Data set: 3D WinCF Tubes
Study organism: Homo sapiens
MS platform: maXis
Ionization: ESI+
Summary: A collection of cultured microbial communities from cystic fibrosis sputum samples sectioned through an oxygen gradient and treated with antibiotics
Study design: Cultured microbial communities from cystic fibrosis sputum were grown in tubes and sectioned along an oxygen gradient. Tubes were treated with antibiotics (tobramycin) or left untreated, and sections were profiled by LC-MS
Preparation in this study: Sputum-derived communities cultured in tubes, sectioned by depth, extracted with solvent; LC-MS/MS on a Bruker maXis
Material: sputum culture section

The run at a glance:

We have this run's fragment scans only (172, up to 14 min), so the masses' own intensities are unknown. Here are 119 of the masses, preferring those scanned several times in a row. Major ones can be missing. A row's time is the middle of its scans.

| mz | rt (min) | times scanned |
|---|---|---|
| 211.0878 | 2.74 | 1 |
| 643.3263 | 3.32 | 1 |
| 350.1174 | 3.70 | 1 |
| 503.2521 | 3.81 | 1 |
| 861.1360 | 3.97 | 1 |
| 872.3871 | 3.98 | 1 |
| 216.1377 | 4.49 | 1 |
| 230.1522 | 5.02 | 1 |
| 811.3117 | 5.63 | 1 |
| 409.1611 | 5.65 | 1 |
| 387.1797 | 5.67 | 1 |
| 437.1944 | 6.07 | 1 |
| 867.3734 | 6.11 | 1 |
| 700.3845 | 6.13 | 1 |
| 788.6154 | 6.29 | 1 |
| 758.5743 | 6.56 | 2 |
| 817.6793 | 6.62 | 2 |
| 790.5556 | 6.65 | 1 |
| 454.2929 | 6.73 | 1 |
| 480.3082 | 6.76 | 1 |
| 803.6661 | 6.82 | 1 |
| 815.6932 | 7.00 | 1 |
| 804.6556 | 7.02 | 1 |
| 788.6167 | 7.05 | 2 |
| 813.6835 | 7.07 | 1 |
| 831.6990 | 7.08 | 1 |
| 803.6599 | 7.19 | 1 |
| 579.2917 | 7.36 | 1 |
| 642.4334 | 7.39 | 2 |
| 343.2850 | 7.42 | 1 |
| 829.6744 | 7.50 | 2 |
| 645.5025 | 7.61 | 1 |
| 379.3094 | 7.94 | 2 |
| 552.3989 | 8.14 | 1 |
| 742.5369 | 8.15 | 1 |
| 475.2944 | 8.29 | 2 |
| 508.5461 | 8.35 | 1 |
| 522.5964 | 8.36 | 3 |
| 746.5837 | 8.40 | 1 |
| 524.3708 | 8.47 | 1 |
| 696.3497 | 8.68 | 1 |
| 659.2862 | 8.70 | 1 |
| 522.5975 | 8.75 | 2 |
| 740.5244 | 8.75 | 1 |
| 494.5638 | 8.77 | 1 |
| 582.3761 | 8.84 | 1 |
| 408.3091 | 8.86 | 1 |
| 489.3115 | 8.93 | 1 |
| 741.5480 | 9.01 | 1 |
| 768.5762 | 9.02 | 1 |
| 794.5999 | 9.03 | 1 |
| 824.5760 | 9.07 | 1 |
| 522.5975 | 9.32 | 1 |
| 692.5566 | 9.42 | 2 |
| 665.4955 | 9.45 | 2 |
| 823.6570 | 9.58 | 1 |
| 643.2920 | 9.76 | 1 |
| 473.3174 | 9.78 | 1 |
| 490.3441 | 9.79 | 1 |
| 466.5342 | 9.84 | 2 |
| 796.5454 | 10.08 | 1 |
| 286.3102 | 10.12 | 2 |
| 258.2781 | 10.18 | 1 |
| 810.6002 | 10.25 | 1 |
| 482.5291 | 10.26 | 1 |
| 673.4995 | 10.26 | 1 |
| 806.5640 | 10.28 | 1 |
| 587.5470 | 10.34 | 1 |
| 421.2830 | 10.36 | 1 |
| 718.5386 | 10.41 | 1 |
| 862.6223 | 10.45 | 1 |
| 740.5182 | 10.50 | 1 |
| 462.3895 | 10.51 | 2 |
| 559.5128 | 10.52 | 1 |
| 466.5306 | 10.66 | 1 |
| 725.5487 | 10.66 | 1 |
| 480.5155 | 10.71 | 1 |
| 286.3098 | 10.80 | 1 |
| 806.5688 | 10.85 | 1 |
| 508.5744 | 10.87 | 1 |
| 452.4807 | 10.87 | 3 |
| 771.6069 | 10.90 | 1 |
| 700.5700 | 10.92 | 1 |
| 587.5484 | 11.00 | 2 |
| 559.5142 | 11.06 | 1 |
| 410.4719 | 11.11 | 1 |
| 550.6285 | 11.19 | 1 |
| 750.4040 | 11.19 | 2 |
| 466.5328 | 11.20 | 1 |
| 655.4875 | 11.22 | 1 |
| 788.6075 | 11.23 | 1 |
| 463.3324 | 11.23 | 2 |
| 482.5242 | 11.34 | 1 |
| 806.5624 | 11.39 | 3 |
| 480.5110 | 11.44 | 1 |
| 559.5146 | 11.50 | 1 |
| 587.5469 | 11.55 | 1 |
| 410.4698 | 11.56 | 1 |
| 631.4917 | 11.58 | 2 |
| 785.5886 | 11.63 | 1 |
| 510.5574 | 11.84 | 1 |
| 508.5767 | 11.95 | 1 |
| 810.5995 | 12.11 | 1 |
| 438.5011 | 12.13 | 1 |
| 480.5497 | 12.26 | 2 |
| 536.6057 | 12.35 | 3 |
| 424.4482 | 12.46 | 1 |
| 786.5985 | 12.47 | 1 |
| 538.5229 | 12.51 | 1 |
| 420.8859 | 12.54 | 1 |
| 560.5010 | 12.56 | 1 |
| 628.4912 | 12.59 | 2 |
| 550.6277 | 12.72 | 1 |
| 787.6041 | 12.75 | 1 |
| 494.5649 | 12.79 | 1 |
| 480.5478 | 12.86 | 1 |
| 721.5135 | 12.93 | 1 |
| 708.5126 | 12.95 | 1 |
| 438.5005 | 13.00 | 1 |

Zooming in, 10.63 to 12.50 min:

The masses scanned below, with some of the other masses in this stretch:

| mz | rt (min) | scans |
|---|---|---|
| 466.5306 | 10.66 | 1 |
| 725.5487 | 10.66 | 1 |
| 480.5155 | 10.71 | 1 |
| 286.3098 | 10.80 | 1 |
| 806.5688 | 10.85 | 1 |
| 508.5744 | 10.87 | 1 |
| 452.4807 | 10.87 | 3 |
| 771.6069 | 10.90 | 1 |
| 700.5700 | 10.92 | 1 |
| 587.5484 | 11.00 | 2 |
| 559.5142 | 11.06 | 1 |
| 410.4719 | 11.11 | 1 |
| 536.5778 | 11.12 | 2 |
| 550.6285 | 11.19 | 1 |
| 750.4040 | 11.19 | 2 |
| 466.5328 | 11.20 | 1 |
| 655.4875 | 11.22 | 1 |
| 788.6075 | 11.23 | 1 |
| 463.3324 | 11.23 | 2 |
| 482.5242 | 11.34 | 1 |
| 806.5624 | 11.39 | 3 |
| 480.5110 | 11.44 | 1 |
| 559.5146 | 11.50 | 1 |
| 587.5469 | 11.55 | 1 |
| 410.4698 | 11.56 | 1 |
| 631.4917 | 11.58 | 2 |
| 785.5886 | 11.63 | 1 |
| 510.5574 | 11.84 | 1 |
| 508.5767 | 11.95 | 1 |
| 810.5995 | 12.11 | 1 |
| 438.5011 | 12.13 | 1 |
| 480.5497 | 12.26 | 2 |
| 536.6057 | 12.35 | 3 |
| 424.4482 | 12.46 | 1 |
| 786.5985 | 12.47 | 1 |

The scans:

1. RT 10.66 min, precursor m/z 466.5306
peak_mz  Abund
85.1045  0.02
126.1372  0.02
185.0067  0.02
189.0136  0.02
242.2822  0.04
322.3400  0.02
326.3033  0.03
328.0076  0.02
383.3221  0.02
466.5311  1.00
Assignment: Ion formula probably C32H68N+. A better scan would help confirm this.

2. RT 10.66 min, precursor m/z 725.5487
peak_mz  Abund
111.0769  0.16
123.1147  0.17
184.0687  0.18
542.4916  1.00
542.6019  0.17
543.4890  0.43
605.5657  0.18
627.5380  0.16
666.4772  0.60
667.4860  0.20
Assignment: Neutral losses: C3H9N to 666.4772. No formula scored well. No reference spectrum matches.

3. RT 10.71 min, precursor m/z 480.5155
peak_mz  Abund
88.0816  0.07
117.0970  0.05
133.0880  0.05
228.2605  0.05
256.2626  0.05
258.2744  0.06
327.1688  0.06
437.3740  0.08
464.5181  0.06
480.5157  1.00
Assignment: Ion formula probably C32H66NO+. A better scan would help confirm this.

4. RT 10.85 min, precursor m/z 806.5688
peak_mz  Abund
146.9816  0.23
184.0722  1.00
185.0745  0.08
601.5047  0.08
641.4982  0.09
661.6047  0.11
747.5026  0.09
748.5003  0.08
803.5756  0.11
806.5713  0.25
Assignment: Likely the lipid PC 38:6 (C46H80NO8P, [M+H]+).

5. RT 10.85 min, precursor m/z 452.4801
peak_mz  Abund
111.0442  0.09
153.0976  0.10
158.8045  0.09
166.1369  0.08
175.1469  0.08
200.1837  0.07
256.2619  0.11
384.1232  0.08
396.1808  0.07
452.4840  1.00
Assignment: Ion formula probably C30H62NO+. A better scan would help confirm this.

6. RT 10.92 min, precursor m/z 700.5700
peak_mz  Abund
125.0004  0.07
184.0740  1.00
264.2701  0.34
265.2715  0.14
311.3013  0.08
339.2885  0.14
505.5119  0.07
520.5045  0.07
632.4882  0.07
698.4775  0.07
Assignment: HexCer 18:1;O2/16:0, C40H77NO8, [M+H]+; hexosylceramide by its class-specific fragments.

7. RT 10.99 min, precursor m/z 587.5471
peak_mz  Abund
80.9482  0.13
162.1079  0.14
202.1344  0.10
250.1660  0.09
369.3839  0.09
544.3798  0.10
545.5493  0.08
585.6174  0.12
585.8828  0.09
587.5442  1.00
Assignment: Composition C36H72N2NaO2+; not identified further. This ion alone may not settle the call.

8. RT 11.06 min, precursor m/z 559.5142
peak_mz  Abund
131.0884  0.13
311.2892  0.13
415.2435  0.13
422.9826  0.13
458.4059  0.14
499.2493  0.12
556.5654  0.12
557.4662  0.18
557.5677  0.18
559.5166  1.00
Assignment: Ion formula probably C34H68N2NaO2+. This ion alone may not settle the call.

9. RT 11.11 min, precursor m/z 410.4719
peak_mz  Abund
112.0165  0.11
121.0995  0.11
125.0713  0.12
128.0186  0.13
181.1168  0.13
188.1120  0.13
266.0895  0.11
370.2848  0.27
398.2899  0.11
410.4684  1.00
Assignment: Ion formula probably C28H60N+. A better scan would help confirm this. Some main peaks are unassigned, so the spectrum may be mixed.

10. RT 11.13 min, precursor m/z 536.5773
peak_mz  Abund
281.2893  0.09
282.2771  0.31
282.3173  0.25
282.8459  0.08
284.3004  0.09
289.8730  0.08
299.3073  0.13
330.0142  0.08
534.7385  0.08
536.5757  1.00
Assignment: Ion formula probably C36H74NO+. A better scan would help confirm this.

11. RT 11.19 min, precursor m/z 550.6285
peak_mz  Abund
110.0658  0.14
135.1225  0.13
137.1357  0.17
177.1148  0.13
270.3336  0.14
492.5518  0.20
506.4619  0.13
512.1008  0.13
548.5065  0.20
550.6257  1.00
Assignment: Ion formula probably C38H80N+. Some main peaks are unassigned, so the spectrum may be mixed.

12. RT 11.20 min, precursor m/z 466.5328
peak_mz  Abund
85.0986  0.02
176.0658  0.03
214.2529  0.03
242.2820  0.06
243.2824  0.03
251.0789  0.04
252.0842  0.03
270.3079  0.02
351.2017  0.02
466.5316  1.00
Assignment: Ion formula probably C32H68N+.

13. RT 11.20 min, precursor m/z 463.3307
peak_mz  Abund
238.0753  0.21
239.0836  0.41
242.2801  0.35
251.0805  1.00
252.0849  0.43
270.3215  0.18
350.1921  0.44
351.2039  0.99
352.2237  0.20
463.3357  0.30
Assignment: Ion formula probably C30H43N2O2+.

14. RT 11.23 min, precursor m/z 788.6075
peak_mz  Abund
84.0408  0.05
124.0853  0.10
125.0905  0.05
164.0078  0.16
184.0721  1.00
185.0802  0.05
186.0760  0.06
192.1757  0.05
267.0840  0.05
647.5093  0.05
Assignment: Ion formula probably C44H85NO8P+. What was isolated is the M+2 isotope of that ion.

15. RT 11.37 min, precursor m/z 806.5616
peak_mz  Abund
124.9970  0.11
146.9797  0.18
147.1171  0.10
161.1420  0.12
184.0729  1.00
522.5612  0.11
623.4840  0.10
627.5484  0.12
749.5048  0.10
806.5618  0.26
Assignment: Tentatively the lipid PC 38:6 (C46H80NO8P, [M+H]+). A better scan would help confirm this.

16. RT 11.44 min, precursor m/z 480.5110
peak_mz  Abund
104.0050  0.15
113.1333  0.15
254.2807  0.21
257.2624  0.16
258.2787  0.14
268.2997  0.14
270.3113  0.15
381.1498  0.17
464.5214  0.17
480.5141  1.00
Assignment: Ion formula probably C32H66NO+. A better scan would help confirm this. Some main peaks are unassigned, so the spectrum may be mixed.

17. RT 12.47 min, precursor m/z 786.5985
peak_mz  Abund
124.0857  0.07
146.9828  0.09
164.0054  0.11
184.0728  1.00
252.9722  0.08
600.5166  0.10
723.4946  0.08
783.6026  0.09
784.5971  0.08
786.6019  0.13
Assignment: Composition C44H85NO8P+; not identified further. Class: Glycerophospholipids.

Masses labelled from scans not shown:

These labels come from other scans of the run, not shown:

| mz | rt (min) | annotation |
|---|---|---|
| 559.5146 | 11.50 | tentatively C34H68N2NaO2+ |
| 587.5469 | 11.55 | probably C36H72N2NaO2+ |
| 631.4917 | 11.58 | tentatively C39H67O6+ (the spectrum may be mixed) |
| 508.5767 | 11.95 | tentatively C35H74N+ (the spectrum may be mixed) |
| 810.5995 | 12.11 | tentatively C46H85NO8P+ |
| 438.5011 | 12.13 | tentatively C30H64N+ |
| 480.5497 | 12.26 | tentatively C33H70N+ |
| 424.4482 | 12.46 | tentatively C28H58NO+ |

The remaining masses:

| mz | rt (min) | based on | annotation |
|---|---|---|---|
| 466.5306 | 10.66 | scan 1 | tentatively C32H68N+ |
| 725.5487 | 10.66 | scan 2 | unknown |
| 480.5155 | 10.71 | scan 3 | tentatively C32H66NO+ |
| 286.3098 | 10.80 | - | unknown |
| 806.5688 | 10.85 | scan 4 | likely PC 38:6, C46H80NO8P [M+H]+ |
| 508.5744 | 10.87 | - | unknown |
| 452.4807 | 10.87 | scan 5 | tentatively C30H62NO+ |
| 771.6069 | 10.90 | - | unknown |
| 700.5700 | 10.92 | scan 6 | HexCer 18:1;O2/16:0, C40H77NO8 [M+H]+ |
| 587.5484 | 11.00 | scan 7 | probably C36H72N2NaO2+ |
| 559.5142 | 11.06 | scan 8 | tentatively C34H68N2NaO2+ |
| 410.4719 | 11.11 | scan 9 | tentatively C28H60N+ (the spectrum may be mixed) |
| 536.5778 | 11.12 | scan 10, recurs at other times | tentatively C36H74NO+ (perhaps background, or a peak's tail) |
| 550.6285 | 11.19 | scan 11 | tentatively C38H80N+ (the spectrum may be mixed) |
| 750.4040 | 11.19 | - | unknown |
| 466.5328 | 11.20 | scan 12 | tentatively C32H68N+ |
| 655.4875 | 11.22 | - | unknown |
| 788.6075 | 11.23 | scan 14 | perhaps an isotope peak of C44H85NO8P+ |
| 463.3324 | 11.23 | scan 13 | tentatively C30H43N2O2+ |
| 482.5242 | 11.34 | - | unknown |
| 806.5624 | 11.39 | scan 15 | tentatively PC 38:6, C46H80NO8P [M+H]+ |
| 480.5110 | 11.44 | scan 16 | tentatively C32H66NO+ (the spectrum may be mixed) |
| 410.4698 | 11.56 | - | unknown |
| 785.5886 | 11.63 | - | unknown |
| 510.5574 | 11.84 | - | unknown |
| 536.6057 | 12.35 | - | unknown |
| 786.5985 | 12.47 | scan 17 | C44H85NO8P+ |